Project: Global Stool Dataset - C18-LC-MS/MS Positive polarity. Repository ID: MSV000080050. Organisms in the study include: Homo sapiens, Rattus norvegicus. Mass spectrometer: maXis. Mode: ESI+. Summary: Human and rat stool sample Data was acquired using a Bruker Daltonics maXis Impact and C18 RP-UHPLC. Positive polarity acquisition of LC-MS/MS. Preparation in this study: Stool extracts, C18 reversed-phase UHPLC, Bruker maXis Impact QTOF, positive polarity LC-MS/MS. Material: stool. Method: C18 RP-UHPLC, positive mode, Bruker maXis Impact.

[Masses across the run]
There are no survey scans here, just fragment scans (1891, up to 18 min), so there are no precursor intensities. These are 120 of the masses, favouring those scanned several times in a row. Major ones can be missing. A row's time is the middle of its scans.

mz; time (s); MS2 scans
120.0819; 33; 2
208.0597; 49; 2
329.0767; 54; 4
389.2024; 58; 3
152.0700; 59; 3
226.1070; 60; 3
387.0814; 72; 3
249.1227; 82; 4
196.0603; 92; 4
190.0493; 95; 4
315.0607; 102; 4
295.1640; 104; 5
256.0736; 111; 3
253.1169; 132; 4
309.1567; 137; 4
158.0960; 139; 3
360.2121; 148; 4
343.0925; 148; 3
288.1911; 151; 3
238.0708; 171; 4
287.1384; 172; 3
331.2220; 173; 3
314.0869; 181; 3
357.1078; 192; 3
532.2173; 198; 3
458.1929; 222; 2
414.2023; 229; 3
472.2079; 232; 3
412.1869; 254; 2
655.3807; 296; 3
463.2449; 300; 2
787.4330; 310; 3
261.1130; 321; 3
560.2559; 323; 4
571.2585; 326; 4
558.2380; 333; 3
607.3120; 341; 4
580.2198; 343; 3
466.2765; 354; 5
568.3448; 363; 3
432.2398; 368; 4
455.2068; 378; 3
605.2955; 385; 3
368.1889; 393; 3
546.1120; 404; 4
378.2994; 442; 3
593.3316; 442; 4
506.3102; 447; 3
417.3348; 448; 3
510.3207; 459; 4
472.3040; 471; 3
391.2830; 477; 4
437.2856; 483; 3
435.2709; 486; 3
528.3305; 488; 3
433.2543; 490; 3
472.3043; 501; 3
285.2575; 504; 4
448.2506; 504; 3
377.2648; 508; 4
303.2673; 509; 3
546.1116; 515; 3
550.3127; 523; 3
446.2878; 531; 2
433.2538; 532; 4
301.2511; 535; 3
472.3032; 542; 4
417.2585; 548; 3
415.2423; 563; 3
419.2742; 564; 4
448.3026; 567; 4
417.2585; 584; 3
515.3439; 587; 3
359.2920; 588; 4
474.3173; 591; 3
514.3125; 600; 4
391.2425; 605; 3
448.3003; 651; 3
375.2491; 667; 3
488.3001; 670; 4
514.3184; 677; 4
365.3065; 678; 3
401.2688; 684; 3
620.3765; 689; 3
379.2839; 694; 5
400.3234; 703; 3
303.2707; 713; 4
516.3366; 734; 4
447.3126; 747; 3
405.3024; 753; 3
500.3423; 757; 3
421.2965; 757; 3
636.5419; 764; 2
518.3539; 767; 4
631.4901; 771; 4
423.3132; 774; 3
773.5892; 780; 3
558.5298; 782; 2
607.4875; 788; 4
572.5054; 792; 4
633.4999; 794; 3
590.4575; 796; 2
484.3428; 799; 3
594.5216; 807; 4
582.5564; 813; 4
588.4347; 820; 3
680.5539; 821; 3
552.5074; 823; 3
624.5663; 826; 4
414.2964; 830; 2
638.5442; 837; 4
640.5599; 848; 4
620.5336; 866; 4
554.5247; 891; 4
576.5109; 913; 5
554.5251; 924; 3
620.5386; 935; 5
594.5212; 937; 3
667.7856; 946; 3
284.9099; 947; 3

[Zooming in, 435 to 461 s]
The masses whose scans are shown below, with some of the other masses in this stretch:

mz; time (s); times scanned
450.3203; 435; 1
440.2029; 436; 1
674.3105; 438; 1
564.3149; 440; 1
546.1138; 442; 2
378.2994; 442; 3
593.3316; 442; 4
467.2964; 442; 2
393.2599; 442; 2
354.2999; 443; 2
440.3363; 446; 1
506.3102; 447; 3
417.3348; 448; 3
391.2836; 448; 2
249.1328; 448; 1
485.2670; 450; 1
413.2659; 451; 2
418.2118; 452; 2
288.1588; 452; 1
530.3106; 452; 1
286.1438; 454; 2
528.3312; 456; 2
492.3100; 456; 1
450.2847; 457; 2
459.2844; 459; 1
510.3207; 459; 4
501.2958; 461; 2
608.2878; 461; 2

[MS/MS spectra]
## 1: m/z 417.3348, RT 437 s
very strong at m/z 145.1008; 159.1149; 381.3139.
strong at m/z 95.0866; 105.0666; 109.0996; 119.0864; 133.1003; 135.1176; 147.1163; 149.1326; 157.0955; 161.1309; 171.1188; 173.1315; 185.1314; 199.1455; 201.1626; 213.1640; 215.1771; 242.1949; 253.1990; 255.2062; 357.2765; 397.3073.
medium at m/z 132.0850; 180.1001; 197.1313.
Composition C27H45O3+; not identified further.

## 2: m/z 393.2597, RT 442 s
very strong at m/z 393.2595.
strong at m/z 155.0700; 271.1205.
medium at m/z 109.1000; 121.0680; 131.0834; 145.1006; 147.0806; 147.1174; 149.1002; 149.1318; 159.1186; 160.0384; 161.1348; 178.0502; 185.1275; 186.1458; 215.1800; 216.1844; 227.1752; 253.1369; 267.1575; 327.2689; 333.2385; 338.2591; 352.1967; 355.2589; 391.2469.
Ion formula probably C21H38NaO5+. This spectrum alone may not be enough to confirm it.

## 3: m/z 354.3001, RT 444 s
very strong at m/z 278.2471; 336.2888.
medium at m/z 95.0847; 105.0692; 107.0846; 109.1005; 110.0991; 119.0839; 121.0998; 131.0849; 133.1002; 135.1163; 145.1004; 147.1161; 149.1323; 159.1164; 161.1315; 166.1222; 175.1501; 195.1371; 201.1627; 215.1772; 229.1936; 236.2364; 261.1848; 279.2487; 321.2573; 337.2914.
Composition C21H40NO3+; not identified further.
Annotated peaks: 336.2888 C21H38NO2+ loss of H2O; 278.2471 C18H32NO+ loss of C3H8O2; 236.2364 C16H30N+; 195.1371 C12H19O2+; 166.1222 C10H16NO+; 161.1315 C12H17+; 159.1164 C12H15+; 149.1323 C11H17+; 147.1161 C11H15+; 145.1004 C11H13+; 135.1163 C10H15+; 133.1002 C10H13+; 131.0849 C10H11+; 121.0998 C9H13+; 119.0839 C9H11+; 109.1005 C8H13+; 107.0846 C8H11+; 105.0692 C8H9+; 95.0847 C7H11+

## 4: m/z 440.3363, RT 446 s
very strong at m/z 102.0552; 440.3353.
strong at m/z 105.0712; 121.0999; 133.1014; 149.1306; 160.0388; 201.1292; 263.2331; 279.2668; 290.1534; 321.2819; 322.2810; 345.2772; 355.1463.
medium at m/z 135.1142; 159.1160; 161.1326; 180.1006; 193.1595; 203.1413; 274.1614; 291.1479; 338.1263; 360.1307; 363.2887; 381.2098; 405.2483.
Ion formula probably C25H46NO5+.

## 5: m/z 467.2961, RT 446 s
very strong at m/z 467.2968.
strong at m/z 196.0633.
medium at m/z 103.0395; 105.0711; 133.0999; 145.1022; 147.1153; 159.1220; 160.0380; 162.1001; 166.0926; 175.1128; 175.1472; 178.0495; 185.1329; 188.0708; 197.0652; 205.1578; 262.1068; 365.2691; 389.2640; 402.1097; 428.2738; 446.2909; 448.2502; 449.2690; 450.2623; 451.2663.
By mass alone: 133.0999 C10H13+. Formula: undetermined. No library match.

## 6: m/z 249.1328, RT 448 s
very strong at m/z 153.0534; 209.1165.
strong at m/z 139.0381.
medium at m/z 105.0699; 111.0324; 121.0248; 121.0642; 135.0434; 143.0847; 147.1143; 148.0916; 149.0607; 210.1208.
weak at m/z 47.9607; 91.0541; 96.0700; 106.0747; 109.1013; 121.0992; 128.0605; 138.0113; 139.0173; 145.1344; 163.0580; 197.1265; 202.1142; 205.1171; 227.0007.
Formula: undetermined. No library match.

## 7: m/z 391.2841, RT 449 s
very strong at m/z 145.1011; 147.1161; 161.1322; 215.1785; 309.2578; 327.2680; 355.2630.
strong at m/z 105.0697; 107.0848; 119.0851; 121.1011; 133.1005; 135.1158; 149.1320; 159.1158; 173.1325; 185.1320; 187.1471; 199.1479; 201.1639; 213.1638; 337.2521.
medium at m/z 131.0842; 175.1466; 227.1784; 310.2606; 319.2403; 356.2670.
C24H38O4, seen as [M+H]+. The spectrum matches 12-Ketolithocholic acid, C1C(O)CCC2(C)C1CCC1C2CC(=O)C2(C)C(C(C)CCC(=O)O)CCC12 (MSI level 2).
Annotated peaks: 355.2630 C24H35O2+ loss of 2 H2O; 337.2521 C24H33O+ loss of 3 H2O; 327.2680 C23H35O+ loss of CH2O2 + H2O; 319.2403 C24H31+; 309.2578 C23H33+; 227.1784 C17H23+; 215.1785 C16H23+; 213.1638 C16H21+; 201.1639 C15H21+; 199.1479 C15H19+; 187.1471 C14H19+; 185.1320 C14H17+; 175.1466 C13H19+; 173.1325 C13H17+; 161.1322 C12H17+; 159.1158 C12H15+; 149.1320 C11H17+; 147.1161 C11H15+; 145.1011 C11H13+; 135.1158 C10H15+; 133.1005 C10H13+; 131.0842 C10H11+; 121.1011 C9H13+; 119.0851 C9H11+; 107.0848 C8H11+; 105.0697 C8H9+

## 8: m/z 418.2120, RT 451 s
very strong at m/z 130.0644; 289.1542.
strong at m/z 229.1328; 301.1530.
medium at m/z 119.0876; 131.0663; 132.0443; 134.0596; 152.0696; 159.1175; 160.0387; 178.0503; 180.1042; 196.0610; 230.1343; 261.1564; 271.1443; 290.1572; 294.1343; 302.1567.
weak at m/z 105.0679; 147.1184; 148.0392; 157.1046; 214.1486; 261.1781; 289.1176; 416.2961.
Ion C25H28N3O3+, likely [M+H]+ of C25H27N3O3; structure open.
Annotated peaks: 301.1530 C17H21N2O3+; 289.1542 C16H21N2O3+; 271.1443 C16H19N2O2+; 229.1328 C14H17N2O+; 178.0503 C9H8NO3+; 160.0387 C9H6NO2+; 152.0696 C8H10NO2+; 148.0392 C8H6NO2+; 134.0596 C8H8NO+; 132.0443 C8H6NO+; 130.0644 C9H8N+

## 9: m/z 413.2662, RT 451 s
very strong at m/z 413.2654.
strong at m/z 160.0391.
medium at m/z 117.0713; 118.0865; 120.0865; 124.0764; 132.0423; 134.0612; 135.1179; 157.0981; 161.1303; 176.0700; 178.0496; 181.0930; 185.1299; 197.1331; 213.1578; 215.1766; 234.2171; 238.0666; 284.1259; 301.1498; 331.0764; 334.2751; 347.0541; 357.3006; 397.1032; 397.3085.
Elutes with scan 7, and the two masses fit one molecule, C24H38O4, as [M+H]+ there and [M+Na]+ here. That would make the ion C24H38NaO4+.

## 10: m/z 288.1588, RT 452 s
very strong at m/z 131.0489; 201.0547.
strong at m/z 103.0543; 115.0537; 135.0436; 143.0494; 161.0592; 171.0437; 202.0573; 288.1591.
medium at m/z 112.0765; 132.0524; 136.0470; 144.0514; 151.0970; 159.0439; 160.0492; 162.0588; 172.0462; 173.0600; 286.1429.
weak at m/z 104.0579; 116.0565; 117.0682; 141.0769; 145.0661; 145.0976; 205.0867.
Composition C17H22NO3+; not identified further. Likely class: Benzodioxoles.
Annotated peaks: 288.1591 C17H22NO3+ precursor; 201.0547 C12H9O3+ loss of C5H13N; 173.0600 C11H9O2+; 171.0437 C11H7O2+; 161.0592 C10H9O2+; 159.0439 C10H7O2+; 143.0494 C10H7O+; 135.0436 C8H7O2+; 131.0489 C9H7O+; 115.0537 C9H7+; 103.0543 C8H7+

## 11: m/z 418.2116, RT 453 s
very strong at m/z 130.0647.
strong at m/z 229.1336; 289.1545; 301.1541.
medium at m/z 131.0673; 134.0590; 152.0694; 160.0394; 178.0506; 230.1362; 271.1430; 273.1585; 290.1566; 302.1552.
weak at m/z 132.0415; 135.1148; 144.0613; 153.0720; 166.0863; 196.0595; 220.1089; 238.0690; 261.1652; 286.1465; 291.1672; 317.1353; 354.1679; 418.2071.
Ion C25H28N3O3+, likely [M+H]+ of C25H27N3O3; structure open.
Annotated peaks: 418.2071 C25H28N3O3+ precursor; 301.1541 C17H21N2O3+; 289.1545 C16H21N2O3+; 273.1585 C16H21N2O2+; 271.1430 C16H19N2O2+; 229.1336 C14H17N2O+; 160.0394 C9H6NO2+; 152.0694 C8H10NO2+; 134.0590 C8H8NO+; 130.0647 C9H8N+

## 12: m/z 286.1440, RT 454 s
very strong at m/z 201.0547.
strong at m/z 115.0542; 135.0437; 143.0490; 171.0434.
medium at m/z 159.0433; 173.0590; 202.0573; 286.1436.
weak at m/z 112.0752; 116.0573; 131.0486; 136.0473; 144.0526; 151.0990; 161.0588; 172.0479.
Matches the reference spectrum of Piperine. Formula C17H19NO3, ion [M+H]+, structure C1CCCN(C(=O)C=CC=Cc2ccc3c(c2)OCO3)C1. A positional isomer or stereoisomer could give the same spectrum. Class: Alkaloids and derivatives.
Annotated peaks: 286.1436 C17H20NO3+ precursor; 201.0547 C12H9O3+ (piece *C(=O)C=CC=Cc1ccc2c(c1)OCO2); 173.0590 C11H9O2+ (piece *C=CC=Cc1ccc2c(c1)OCO2); 171.0434 C11H7O2+; 159.0433 C10H7O2+; 143.0490 C10H7O+; 135.0437 C8H7O2+; 131.0486 C9H7O+; 115.0542 C9H7+; 112.0752 C6H10NO+ (piece *C(=O)N1CCCCC1)

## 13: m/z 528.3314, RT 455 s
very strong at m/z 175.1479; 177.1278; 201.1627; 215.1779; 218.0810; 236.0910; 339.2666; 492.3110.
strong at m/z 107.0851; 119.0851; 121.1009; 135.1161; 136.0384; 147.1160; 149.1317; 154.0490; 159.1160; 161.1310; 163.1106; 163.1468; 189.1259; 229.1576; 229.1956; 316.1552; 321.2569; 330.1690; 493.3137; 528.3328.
[M+H]+ of C31H45NO6; a weak lead is CC(CCC(=O)Nc1ccc(O)c(C(=O)O)c1)C1CCC2C3C(O)CC4CC(O)CCC4(C)C3CCC12C or something close to it.
Possible structures for C31H45NO6 [M+H]+ (probability): 0.27 CC(CCC(=O)Nc1ccc(O)c(C(=O)O)c1)C1CCC2C3C(O)CC4CC(O)CCC4(C)C3CCC12C; 0.73 something else
Annotated peaks: 528.3328 C31H46NO6+ precursor; 492.3110 C31H42NO4+ loss of 2 H2O; 339.2666 C24H35O+; 330.1690 C19H24NO4+; 321.2569 C24H33+; 236.0910 C12H14NO4+; 229.1576 C16H21O+; 218.0810 C12H12NO3+; 215.1779 C16H23+; 201.1627 C15H21+; 189.1259 C13H17O+; 177.1278 C12H17O+; 175.1479 C13H19+; 163.1468 C12H19+; 163.1106 C11H15O+; 161.1310 C12H17+; 159.1160 C12H15+; 154.0490 C7H8NO3+; 149.1317 C11H17+; 147.1160 C11H15+; 136.0384 C7H6NO2+; 135.1161 C10H15+; 121.1009 C9H13+; 119.0851 C9H11+; 107.0851 C8H11+

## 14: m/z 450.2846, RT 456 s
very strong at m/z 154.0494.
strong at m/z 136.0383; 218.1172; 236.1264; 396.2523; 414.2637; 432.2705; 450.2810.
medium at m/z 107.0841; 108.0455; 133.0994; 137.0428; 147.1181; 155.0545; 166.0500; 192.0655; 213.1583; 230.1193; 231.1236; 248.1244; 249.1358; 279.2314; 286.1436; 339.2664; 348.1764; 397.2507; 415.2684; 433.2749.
Composition C25H40NO6+; not identified further.
Annotated peaks: 450.2810 C25H40NO6+ precursor; 432.2705 C25H38NO5+ loss of H2O; 414.2637 C25H36NO4+ loss of 2 H2O; 396.2523 C25H34NO3+ loss of 3 H2O; 339.2664 C24H35O+; 279.2314 C18H31O2+; 249.1358 C14H19NO3+•; 236.1264 C13H18NO3+; 231.1236 C14H17NO2+•; 218.1172 C13H16NO2+; 192.0655 C10H10NO3+; 166.0500 C8H8NO3+; 154.0494 C7H8NO3+; 136.0383 C7H6NO2+; 107.0841 C8H11+

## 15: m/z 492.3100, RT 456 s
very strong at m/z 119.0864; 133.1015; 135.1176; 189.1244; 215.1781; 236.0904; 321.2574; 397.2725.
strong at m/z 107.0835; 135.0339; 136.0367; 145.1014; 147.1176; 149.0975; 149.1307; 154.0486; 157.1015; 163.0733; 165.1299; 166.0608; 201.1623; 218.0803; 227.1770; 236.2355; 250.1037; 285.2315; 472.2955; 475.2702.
Comes out with scan 13, and together they fit one molecule, C31H45NO6, as [M+H]+ there and [M+H-2H2O]+ here. That would make the ion C31H42NO4+.

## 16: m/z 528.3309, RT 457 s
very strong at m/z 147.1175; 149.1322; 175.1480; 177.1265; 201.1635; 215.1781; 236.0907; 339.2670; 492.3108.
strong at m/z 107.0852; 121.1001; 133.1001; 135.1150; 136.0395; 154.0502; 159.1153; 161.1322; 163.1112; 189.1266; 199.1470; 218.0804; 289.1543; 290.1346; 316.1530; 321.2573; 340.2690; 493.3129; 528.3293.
[M+H]+ of C31H45NO6; a weak lead is CC(CCC(=O)Nc1ccc(O)c(C(=O)O)c1)C1CCC2C3C(O)CC4CC(O)CCC4(C)C3CCC12C or something close to it. Likely class: Steroids and steroid derivatives.
Possible structures for C31H45NO6 [M+H]+ (probability): 0.27 CC(CCC(=O)Nc1ccc(O)c(C(=O)O)c1)C1CCC2C3C(O)CC4CC(O)CCC4(C)C3CCC12C; 0.73 something else
Annotated peaks: 528.3293 C31H46NO6+ precursor; 492.3108 C31H42NO4+ loss of 2 H2O; 339.2670 C24H35O+; 321.2573 C24H33+; 316.1530 C18H22NO4+; 236.0907 C12H14NO4+; 218.0804 C12H12NO3+; 215.1781 C16H23+; 201.1635 C15H21+; 199.1470 C15H19+; 189.1266 C13H17O+; 177.1265 C12H17O+; 175.1480 C13H19+; 163.1112 C11H15O+; 161.1322 C12H17+; 159.1153 C12H15+; 154.0502 C7H8NO3+; 149.1322 C11H17+; 136.0395 C7H6NO2+; 133.1001 C10H13+; 121.1001 C9H13+; 107.0852 C8H11+

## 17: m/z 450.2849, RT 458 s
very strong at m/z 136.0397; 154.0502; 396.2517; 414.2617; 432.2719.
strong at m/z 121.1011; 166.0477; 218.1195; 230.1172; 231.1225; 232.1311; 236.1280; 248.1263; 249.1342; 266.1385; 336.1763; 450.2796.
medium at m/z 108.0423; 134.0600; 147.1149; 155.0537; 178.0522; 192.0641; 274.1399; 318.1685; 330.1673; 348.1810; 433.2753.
Composition C25H40NO6+; not identified further.
Annotated peaks: 450.2796 C25H40NO6+ precursor; 432.2719 C25H38NO5+ loss of H2O; 414.2617 C25H36NO4+ loss of 2 H2O; 396.2517 C25H34NO3+ loss of 3 H2O; 348.1810 C19H26NO5+; 318.1685 C18H24NO4+; 266.1385 C14H20NO4+; 249.1342 C14H19NO3+•; 248.1263 C14H18NO3+; 236.1280 C13H18NO3+; 232.1311 C14H18NO2+; 231.1225 C11H19O5+; 230.1172 C14H16NO2+; 192.0641 C10H10NO3+; 154.0502 C7H8NO3+; 136.0397 C7H6NO2+; 134.0600 C8H8NO+; 121.1011 C9H13+

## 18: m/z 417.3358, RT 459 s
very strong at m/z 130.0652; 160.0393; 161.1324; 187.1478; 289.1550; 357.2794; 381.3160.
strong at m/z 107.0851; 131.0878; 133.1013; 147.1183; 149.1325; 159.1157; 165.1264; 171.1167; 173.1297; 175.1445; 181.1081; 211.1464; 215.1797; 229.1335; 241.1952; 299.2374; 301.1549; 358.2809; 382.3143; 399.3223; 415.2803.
Composition C27H45O3+; not identified further. Some main peaks are unassigned, so the spectrum may be mixed.

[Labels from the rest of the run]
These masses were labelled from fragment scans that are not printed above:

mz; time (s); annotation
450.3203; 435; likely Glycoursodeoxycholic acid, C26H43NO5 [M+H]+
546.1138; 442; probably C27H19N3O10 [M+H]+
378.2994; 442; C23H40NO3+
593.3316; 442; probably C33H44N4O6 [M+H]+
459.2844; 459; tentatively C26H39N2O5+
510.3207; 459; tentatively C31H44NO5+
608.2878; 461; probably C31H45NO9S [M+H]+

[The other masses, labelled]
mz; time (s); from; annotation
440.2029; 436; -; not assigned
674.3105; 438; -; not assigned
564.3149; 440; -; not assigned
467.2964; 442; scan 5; not assigned
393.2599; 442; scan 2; tentatively C21H38NaO5+
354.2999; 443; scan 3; C21H40NO3+
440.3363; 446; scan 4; tentatively C25H46NO5+
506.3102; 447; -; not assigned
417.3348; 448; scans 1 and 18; probably C27H45O3+
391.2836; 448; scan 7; putatively 12-Ketolithocholic acid, C24H38O4 [M+H]+
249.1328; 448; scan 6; not assigned
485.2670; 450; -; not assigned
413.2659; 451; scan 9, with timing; probably [M+Na]+ of the molecule that gives 391.2836 (putatively 12-Ketolithocholic acid)
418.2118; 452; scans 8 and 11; probably C25H27N3O3 [M+H]+
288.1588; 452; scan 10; C17H22NO3+
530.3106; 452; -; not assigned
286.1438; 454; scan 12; putatively Piperine, C17H19NO3 [M+H]+
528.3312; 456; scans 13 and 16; tentatively CC(CCC(=O)Nc1ccc(O)c(C(=O)O)c1)C1CCC2C3C(O)CC4CC(O)CCC4(C)C3CCC12C or an isomer, C31H45NO6 [M+H]+
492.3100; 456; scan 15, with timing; probably [M+H-2H2O]+ of the molecule that gives 528.3312 (C31H45NO6)
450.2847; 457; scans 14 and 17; C25H40NO6+
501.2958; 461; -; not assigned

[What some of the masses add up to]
- At 448 s, 2 masses probably come from one molecule, putatively 12-Ketolithocholic acid (C24H38O4): 391.2836 [M+H]+ and 413.2659 [M+Na]+.
- At 456 s, 2 masses probably come from one molecule, tentatively CC(CCC(=O)Nc1ccc(O)c(C(=O)O)c1)C1CCC2C3C(O)CC4CC(O)CCC4(C)C3CCC12C or an isomer (C31H45NO6): 528.3312 [M+H]+ and 492.3100 [M+H-2H2O]+.